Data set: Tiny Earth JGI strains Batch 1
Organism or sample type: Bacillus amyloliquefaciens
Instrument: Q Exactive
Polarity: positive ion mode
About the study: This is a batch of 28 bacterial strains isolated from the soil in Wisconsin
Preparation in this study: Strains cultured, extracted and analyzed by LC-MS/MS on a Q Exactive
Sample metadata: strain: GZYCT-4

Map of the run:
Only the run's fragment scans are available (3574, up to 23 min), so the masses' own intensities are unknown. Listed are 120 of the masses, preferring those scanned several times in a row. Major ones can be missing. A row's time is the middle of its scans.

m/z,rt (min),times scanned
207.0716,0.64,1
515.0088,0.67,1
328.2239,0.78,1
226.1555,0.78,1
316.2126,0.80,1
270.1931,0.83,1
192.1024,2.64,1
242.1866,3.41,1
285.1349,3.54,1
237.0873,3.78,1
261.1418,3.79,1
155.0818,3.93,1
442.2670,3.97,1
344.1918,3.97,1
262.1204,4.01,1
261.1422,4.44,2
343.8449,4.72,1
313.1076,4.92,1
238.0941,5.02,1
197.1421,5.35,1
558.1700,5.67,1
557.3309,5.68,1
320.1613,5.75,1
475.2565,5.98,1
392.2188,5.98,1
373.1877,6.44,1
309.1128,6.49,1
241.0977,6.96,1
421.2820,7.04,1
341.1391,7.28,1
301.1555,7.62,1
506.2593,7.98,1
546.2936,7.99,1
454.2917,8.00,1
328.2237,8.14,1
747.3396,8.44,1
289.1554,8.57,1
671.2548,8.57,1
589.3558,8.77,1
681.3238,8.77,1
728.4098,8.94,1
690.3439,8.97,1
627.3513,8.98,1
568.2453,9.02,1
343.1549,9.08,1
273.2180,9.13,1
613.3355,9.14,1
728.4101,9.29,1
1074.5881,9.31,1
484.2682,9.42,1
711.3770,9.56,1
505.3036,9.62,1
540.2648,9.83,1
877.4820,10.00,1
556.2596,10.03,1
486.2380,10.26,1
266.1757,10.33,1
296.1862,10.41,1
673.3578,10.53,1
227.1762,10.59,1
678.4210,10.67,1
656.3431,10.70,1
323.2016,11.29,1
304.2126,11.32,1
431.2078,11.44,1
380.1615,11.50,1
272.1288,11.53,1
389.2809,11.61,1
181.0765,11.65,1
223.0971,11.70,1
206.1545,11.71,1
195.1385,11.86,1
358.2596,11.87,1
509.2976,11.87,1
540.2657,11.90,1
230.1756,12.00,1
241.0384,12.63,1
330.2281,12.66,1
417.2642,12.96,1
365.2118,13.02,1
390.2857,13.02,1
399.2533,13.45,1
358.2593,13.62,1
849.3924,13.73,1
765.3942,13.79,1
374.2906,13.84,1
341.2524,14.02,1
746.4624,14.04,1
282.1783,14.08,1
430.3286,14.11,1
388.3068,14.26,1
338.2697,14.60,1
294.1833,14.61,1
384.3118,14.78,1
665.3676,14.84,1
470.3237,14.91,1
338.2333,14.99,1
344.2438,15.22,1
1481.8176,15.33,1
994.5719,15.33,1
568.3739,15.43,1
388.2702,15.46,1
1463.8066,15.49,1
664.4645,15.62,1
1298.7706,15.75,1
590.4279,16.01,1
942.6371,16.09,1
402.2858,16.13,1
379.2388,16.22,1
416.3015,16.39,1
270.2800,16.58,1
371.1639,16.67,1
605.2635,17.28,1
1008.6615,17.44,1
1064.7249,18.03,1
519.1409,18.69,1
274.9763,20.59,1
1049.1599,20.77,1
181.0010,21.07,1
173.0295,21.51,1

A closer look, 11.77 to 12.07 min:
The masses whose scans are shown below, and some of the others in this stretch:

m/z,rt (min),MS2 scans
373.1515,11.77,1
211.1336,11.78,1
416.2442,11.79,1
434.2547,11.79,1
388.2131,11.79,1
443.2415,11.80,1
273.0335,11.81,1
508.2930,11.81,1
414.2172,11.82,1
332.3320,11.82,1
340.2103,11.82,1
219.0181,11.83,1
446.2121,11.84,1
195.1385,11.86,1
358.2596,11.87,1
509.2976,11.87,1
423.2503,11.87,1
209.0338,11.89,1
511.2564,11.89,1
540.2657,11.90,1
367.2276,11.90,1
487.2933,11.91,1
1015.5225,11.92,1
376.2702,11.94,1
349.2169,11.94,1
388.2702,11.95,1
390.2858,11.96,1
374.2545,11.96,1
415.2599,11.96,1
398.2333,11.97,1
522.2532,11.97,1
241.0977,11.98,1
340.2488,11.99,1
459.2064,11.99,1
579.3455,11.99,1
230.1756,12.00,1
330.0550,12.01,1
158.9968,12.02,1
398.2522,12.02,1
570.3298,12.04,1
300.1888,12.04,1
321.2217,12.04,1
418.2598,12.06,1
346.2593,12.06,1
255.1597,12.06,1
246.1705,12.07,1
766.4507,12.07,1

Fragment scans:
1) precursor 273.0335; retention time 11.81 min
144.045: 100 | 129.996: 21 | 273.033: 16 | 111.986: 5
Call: Likely Indolokine A5, O=C(O)c1csc(C(=O)c2c[nH]c3ccccc23)n1 (C13H8N2O3S, [M+H]+). Confidence 0.73. Likely class: Indoles and derivatives.
Peak formulas, by exact mass:
- 111.986 C4H2NOS+
- 129.996 C4H4NO2S+ (piece *c1nc(C(=O)O)cs1)
- 144.045 C9H6NO+ (piece *C(=O)c1c[nH]c2ccccc12)
- 273.033 precursor
Possible structures for C13H8N2O3S [M+H]+ (probability):
- 0.73 Indolokine A5, O=C(O)c1csc(C(=O)c2c[nH]c3ccccc23)n1
- 0.03 1H-indole-3-carbonyl 1,3-thiazole-4-carboxylate, O=C(OC(=O)c1c[nH]c2ccccc12)c1cscn1
- 0.24 other

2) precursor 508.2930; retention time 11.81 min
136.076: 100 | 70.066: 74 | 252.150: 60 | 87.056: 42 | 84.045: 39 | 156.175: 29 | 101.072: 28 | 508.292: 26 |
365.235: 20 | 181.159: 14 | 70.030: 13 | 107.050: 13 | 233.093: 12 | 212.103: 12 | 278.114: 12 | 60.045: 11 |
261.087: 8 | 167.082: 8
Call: Low-mass fragments fit 167.082 C8H11N2O2+, 156.175 C10H22N+, 136.076 C8H10NO+, 107.050 C7H7O+, 101.072 C4H9N2O+, 87.056 C3H7N2O+, 84.045 C4H6NO+. Commonly read as 136.076 (tyrosine immonium), 84.045 (glutamate or glutamine fragment), though other structures fit. Formula: undetermined. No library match.

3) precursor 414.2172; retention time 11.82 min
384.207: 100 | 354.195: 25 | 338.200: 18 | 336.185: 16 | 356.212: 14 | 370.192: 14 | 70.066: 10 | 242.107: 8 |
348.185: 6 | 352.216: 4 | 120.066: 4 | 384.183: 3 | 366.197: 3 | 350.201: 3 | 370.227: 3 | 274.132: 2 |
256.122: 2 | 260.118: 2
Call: Mass differences fit CH2O to 384.207, C2H4O2 to 354.195. Formula: undetermined. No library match.

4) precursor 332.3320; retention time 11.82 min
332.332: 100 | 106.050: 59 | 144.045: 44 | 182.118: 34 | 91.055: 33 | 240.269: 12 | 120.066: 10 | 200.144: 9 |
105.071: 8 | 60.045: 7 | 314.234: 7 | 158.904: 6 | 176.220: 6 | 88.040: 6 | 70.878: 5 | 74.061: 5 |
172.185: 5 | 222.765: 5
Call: Ion formula probably C23H42N+.

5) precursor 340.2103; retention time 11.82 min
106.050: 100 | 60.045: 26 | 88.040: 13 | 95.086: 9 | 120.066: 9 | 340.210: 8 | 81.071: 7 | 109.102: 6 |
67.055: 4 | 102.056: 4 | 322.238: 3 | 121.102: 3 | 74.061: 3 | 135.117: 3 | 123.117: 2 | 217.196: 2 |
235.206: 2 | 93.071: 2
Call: C16H31NNaO5+; most likely C16H31NO5 as [M+Na]+. No structure assigned. Confidence 0.92. Likely class: Carboxylic acids and derivatives. Another ion of the same compound would help confirm this.
Peak formulas, by exact mass:
- 60.045 C2H6NO+
- 67.055 C5H7+
- 81.071 C6H9+
- 88.040 C3H6NO2+
- 95.086 C7H11+
- 106.050 C3H8NO3+
- 109.102 C8H13+
- 120.066 C4H10NO3+
- 340.210 precursor

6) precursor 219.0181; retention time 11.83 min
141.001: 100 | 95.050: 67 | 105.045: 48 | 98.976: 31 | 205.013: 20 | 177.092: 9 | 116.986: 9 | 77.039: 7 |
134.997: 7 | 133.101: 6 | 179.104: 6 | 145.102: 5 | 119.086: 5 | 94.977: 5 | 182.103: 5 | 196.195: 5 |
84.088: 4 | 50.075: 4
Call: Low-mass fragments fit 105.045 C6H5N2+. Formula: undetermined. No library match.

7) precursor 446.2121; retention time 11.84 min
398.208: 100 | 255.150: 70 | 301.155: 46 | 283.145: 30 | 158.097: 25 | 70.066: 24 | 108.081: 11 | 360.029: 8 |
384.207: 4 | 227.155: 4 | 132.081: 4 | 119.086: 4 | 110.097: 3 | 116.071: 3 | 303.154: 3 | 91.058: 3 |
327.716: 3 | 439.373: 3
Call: Mass differences fit CH4S to 398.208. Candidate ion formulas, none certain: C23H32N3O4S+, score 0.66. The first would be C23H31N3O4S as [M+H]+. Under C23H32N3O4S+: fragments: 398.208 C22H28N3O4+, 301.155 C17H21N2O3+, 283.145 C17H19N2O2+, 255.150 C16H19N2O+, 158.097 C11H12N+, 108.081 C7H10N+, 70.066 C4H8N+. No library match.

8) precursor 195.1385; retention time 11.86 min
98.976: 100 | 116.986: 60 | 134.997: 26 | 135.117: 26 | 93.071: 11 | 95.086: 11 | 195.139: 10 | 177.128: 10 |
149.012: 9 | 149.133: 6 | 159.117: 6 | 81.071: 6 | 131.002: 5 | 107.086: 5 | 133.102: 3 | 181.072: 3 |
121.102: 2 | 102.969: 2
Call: Ion formula probably C12H19O2+. Some main peaks are unassigned, so the spectrum may be mixed.

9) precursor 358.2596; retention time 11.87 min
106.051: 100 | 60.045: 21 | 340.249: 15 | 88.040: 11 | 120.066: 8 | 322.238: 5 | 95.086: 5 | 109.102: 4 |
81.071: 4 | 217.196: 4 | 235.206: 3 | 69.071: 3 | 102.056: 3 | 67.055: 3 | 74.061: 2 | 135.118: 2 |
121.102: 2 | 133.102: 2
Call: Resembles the [M+H]+ spectrum of 3-hydroxylauroyl serine (CCCCCCCCCC(O)CC(=O)NC(CO)C(=O)O, m/z 304.2118); the precursor differs by +C4H6. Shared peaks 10, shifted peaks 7. So [M+H]+ of C19H35NO5.
Peak formulas, by exact mass:
- 60.045 C2H6NO+
- 67.055 C5H7+
- 69.071 C5H9+
- 81.071 C6H9+
- 88.040 C3H6NO2+
- 95.086 C7H11+
- 106.051 C3H8NO3+
- 109.102 C8H13+
- 121.102 C9H13+
- 133.102 C10H13+
- 135.118 C10H15+
- 217.196 C16H25+
- 235.206 C16H27O+
- 322.238 C19H32NO3+ loss of 2 H2O
- 340.249 C19H34NO4+ loss of H2O

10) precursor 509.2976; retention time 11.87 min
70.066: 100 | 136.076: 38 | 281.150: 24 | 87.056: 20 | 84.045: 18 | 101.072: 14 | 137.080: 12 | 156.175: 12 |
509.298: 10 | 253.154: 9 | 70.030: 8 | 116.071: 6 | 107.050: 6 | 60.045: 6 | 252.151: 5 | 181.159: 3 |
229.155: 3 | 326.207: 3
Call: Low-mass fragments fit 156.175 C10H22N+, 136.076 C8H10NO+, 116.071 C5H10NO2+, 107.050 C7H7O+, 101.072 C4H9N2O+, 87.056 C3H7N2O+, 84.045 C4H6NO+. Commonly read as 136.076 (tyrosine immonium), 84.045 (glutamate or glutamine fragment), though other structures fit. Formula: undetermined. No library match.

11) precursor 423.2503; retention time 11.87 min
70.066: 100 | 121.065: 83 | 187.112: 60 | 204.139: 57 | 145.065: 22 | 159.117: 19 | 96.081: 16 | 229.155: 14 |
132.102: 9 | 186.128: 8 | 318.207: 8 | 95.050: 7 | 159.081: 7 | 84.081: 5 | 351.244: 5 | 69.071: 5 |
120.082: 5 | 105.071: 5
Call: Low-mass fragments fit 159.117 C12H15+, 132.102 C6H14NO2+, 121.065 C8H9O+, 96.081 C6H10N+, 95.050 C6H7O+, 84.081 C5H10N+. Formula: undetermined. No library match.

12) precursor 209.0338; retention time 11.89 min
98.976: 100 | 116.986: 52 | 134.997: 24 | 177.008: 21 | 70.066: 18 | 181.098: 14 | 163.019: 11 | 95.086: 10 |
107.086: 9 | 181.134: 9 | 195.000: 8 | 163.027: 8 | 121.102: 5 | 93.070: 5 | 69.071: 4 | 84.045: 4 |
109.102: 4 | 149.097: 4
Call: Probably not a sample metabolite as such: calcium adduct ion, CaC6H12NO3Na+. Confidence 0.71.

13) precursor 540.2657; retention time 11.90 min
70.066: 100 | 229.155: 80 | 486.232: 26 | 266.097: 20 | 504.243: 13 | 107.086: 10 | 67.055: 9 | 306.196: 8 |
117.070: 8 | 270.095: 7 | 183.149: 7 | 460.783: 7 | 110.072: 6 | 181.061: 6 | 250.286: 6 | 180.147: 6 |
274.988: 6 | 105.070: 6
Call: Low-mass fragments fit 117.070 C9H9+, 110.072 C5H8N3+, 107.086 C8H11+, 105.070 C8H9+. Formula: undetermined. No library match.

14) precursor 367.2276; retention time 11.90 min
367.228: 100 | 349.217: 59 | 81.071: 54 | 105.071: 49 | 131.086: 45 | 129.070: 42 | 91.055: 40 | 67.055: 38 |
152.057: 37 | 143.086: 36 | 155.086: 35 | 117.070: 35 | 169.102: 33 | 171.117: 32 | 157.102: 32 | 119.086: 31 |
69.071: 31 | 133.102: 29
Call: Formula only (level 4): ion C24H31O3+; adduct uncertain.
Peak formulas, by exact mass:
- 67.055 C5H7+
- 69.071 C5H9+
- 81.071 C6H9+
- 91.055 C7H7+
- 105.071 C8H9+
- 117.070 C9H9+
- 119.086 C9H11+
- 129.070 C10H9+
- 131.086 C10H11+
- 133.102 C10H13+
- 143.086 C11H11+
- 155.086 C12H11+
- 157.102 C12H13+
- 169.102 C13H13+
- 171.117 C13H15+
- 349.217 C24H29O2+ loss of H2O
- 367.228 precursor

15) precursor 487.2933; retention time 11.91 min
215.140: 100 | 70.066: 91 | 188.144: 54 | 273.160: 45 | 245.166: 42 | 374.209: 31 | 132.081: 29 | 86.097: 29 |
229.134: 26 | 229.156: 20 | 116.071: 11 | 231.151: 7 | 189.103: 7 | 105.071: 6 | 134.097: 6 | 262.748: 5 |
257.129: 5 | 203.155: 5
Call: C26H39N4O5+; most likely C26H38N4O5 as [M+H]+. No structure assigned. A better scan would help confirm this. Confidence 0.73.
Peak formulas, by exact mass:
- 70.066 C4H8N+
- 86.097 C5H12N+
- 105.071 C8H9+
- 116.071 C5H10NO2+
- 132.081 C9H10N+
- 134.097 C9H12N+
- 188.144 C13H18N+
- 189.103 C11H13N2O+
- 203.155 C13H19N2+
- 215.140 C10H19N2O3+
- 229.134 C14H17N2O+
- 229.156 C11H21N2O3+
- 231.151 C14H19N2O+
- 245.166 C15H21N2O+
- 257.129 C15H17N2O2+
- 374.209 C20H28N3O4+

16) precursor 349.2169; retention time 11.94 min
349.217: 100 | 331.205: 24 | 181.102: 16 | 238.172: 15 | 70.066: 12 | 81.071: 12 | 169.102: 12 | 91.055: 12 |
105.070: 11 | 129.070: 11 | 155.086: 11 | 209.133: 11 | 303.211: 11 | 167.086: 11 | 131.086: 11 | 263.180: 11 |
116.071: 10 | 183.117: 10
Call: Mass differences fit CH2O2 to 303.211. Low-mass fragments fit 169.102 C13H13+, 155.086 C12H11+, 131.086 C10H11+, 129.070 C10H9+, 116.071 C5H10NO2+, 105.070 C8H9+, 91.055 C7H7+, 81.071 C6H9+. Commonly read as 91.055 (benzyl or tropylium), though other structures fit. Formula: undetermined. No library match.

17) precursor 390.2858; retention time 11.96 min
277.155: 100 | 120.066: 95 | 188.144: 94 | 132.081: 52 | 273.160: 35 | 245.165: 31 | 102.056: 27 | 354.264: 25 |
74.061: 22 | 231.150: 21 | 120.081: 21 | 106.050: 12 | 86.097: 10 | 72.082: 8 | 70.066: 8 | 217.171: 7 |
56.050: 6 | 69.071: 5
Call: Ion formula probably C20H40NO6+. Another ion of the same compound would help confirm this. Confidence 0.71.
Peak formulas, by exact mass:
- 56.050 C3H6N+
- 69.071 C5H9+
- 70.066 C4H8N+
- 72.082 C4H10N+
- 74.061 C3H8NO+
- 86.097 C5H12N+
- 102.056 C4H8NO2+
- 106.050 C3H8NO3+
- 120.066 C4H10NO3+
- 120.081 C8H10N+
- 132.081 C9H10N+
- 188.144 C13H18N+
- 354.264 C20H36NO4+ loss of 2 H2O

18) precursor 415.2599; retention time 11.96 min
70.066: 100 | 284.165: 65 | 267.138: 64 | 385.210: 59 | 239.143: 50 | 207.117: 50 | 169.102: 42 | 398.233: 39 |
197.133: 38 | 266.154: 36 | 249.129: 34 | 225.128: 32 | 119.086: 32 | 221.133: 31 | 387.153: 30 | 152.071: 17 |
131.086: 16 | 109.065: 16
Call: Ion formula probably C24H35N2O4+. Another ion of the same compound would help confirm this. Confidence 0.67.
Peak formulas, by exact mass:
- 70.066 C4H8N+
- 109.065 C7H9O+
- 119.086 C9H11+
- 131.086 C10H11+
- 152.071 C8H10NO2+
- 169.102 C13H13+
- 197.133 C15H17+
- 207.117 C16H15+
- 221.133 C17H17+
- 225.128 C16H17O+
- 239.143 C17H19O+
- 266.154 C18H20NO+
- 267.138 C18H19O2+
- 398.233 C24H32NO4+ loss of NH3

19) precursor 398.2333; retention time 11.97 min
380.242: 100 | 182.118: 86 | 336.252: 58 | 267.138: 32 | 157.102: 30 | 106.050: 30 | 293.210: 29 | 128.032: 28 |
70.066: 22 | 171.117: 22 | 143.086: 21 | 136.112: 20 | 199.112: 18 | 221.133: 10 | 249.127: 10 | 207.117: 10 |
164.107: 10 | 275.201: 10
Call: Ion formula probably C24H32NO4+. Confidence 0.71.
Peak formulas, by exact mass:
- 70.066 C4H8N+
- 106.050 C3H8NO3+
- 136.112 C9H14N+
- 143.086 C11H11+
- 157.102 C12H13+
- 164.107 C10H14NO+
- 171.117 C13H15+
- 182.118 C10H16NO2+
- 199.112 C14H15O+
- 207.117 C16H15+
- 221.133 C17H17+
- 249.127 C18H17O+
- 267.138 C18H19O2+
- 275.201 C18H27O2+

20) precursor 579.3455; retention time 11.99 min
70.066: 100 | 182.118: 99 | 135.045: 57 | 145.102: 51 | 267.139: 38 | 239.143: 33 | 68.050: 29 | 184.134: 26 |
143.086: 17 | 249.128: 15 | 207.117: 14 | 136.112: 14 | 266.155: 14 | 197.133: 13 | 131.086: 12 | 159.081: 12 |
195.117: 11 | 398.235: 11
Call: Ion formula probably C34H47N2O6+. Confidence 0.81.
Peak formulas, by exact mass:
- 68.050 C4H6N+
- 70.066 C4H8N+
- 131.086 C10H11+
- 135.045 C8H7O2+
- 136.112 C9H14N+
- 143.086 C11H11+
- 145.102 C11H13+
- 159.081 C11H11O+
- 182.118 C10H16NO2+
- 184.134 C10H18NO2+
- 195.117 C15H15+
- 197.133 C15H17+
- 207.117 C16H15+
- 239.143 C17H19O+
- 249.128 C18H17O+
- 266.155 C18H20NO+
- 267.139 C18H19O2+
- 398.235 C24H32NO4+

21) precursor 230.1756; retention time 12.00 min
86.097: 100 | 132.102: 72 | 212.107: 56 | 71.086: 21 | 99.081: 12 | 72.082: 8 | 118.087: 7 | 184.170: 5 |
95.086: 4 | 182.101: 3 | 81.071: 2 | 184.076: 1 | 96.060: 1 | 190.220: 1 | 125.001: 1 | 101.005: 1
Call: C12H24NO3+; most likely C12H23NO3 as [M+H]+. No structure assigned. Confidence 0.96. Likely class: Carboxylic acids and derivatives.
Peak formulas, by exact mass:
- 71.086 C5H11+
- 72.082 C4H10N+
- 86.097 C5H12N+
- 95.086 C7H11+
- 99.081 C6H11O+
- 118.087 C5H12NO2+
- 132.102 C6H14NO2+ loss of C6H10O
- 184.170 C11H22NO+ loss of CH2O2

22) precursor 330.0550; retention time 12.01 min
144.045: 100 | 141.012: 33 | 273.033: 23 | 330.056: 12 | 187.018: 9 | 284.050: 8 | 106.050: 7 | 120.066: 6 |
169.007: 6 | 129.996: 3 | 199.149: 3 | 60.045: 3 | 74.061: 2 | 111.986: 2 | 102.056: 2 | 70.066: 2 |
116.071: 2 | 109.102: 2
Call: Likely Indolokine A3, O=C(O)CNC(=O)c1csc(C(=O)c2c[nH]c3ccccc23)n1 (C15H11N3O4S, [M+H]+). Confidence 0.77. Likely class: Carboxylic acids and derivatives.
Peak formulas, by exact mass:
- 141.012 C5H5N2OS+
- 144.045 C9H6NO+ (piece *C(=O)c1c[nH]c2ccccc12)
- 169.007 C6H5N2O2S+
- 273.033 C13H9N2O3S+ loss of C2H3NO
- 284.050 C14H10N3O2S+ loss of CH2O2
- 330.056 precursor
Possible structures for C15H11N3O4S [M+H]+ (probability):
- 0.77 Indolokine A3, O=C(O)CNC(=O)c1csc(C(=O)c2c[nH]c3ccccc23)n1
- 0.23 other

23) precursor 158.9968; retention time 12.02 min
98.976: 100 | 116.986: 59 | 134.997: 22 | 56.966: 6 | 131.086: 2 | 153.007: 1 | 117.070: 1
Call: Reads as inorganic or metal-containing ion. Confidence 0.80.

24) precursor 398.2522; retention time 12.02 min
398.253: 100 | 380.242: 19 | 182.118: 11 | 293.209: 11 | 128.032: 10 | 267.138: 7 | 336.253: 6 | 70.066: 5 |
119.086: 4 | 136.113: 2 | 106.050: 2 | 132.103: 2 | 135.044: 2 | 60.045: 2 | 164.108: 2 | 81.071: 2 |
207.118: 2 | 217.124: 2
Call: Mass differences fit H2O to 380.242. Low-mass fragments fit 164.108 C10H14NO+, 136.113 C9H14N+, 132.103 C6H14NO2+, 119.086 C9H11+, 106.050 C3H8NO3+, 81.071 C6H9+. Candidate ion formulas, none certain: C19H37NNaO6+, score 0.25. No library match.

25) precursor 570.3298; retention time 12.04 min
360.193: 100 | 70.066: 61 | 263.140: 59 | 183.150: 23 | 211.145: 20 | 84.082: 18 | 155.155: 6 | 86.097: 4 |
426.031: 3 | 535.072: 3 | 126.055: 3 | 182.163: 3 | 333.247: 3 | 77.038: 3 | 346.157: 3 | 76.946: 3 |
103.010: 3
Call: C30H44N5O6+; most likely C30H43N5O6 as [M+H]+. No structure assigned. Confidence 0.98. Likely class: Polypeptides.
Peak formulas, by exact mass:
- 70.066 C4H8N+
- 84.082 C5H10N+
- 86.097 C5H12N+
- 155.155 C9H19N2+
- 183.150 C10H19N2O+
- 211.145 C11H19N2O2+
- 263.140 C14H19N2O3+
- 360.193 C19H26N3O4+
Possible structures for C30H43N5O6 [M+H]+ (probability):
- 0.24 CC(C)CC(N)C(=O)N1CCCC1C(=O)N1CCCC1C(=O)N1CCCC1C(=O)NC(Cc1ccccc1)C(=O)O
- 0.05 CCC(C)C(NC(=O)C1CCCN1)C(=O)N1CCCC1C(=O)N1CCCC1C(=O)NC(Cc1ccccc1)C(=O)O (in silico)
- 0.03 CCC(C)C(N)C(=O)N1CCCC1C(=O)N1CCCC1C(=O)N1CCCC1C(=O)NC(Cc1ccccc1)C(=O)O (in silico)
- 0.68 other

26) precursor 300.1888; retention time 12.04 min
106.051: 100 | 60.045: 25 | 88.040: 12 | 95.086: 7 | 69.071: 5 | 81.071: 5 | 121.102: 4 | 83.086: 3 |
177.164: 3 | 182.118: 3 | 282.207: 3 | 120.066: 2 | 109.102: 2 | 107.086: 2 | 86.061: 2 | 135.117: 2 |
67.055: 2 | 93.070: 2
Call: Low-mass fragments fit 106.051 C3H8NO3+, 95.086 C7H11+, 88.040 C3H6NO2+. Formula: undetermined. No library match.

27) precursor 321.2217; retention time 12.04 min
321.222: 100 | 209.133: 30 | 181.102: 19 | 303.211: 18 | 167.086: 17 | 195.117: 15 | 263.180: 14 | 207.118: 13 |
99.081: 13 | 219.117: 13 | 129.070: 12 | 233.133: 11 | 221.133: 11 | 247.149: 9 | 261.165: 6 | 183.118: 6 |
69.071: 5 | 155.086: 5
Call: Mass differences fit H2O to 303.211. Low-mass fragments fit 155.086 C12H11+, 129.070 C10H9+, 99.081 C6H11O+. Formula: undetermined. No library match.

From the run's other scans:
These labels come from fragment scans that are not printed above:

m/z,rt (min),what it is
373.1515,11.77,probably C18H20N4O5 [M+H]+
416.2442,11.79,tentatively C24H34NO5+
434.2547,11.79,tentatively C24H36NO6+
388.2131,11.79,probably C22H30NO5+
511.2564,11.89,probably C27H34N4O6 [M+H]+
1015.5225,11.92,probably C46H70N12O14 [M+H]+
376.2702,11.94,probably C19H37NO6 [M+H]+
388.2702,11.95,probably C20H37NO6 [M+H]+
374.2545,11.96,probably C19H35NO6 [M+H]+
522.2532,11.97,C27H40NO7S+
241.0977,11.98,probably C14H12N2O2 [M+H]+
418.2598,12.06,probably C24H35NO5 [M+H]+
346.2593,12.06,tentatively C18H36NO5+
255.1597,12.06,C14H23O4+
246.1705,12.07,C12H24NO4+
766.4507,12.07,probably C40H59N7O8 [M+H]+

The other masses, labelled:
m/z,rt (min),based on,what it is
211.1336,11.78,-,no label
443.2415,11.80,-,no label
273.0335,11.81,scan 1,"likely Indolokine A5, C13H8N2O3S [M+H]+"
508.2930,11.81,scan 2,no label
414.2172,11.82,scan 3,no label
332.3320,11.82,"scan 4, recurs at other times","tentatively C23H42N+ (perhaps background, or a peak's tail)"
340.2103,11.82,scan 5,probably C16H31NO5 [M+Na]+
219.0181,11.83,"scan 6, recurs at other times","no label (perhaps background, or a peak's tail)"
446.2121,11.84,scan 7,no label
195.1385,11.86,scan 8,tentatively C12H19O2+ (the spectrum may be mixed)
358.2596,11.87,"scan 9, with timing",probably [M+H-H2O]+ of the molecule that gives 376.2702 (C19H37NO6)
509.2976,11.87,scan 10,no label
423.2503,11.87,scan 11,no label
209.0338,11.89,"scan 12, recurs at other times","probably a calcium adduct ion (perhaps background, or a peak's tail)"
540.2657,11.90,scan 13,no label
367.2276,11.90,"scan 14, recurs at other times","C24H31O3+ (perhaps background, or a peak's tail)"
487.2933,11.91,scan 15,probably C26H38N4O5 [M+H]+
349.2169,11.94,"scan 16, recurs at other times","no label (perhaps background, or a peak's tail)"
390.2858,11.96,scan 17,tentatively C20H40NO6+
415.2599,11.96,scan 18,tentatively C24H35N2O4+
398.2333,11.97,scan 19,tentatively C24H32NO4+
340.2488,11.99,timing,probably [M+H-2H2O]+ of the molecule that gives 376.2702 (C19H37NO6)
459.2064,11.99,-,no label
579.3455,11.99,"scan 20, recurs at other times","tentatively C34H47N2O6+ (perhaps background, or a peak's tail)"
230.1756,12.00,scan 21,probably C12H23NO3 [M+H]+
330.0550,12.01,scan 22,"likely Indolokine A3, C15H11N3O4S [M+H]+"
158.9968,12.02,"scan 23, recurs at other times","probably an inorganic or metal-containing ion (perhaps background, or a peak's tail)"
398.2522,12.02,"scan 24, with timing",probably [M+Na]+ of the molecule that gives 376.2702 (C19H37NO6)
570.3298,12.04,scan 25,probably C30H43N5O6 [M+H]+
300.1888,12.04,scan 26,no label
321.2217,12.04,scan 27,no label

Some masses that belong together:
- At 11.94 min, 4 masses probably come from one molecule, C19H37NO6: 376.2702 [M+H]+, 398.2522 [M+Na]+, 358.2596 [M+H-H2O]+ and 340.2488 [M+H-2H2O]+.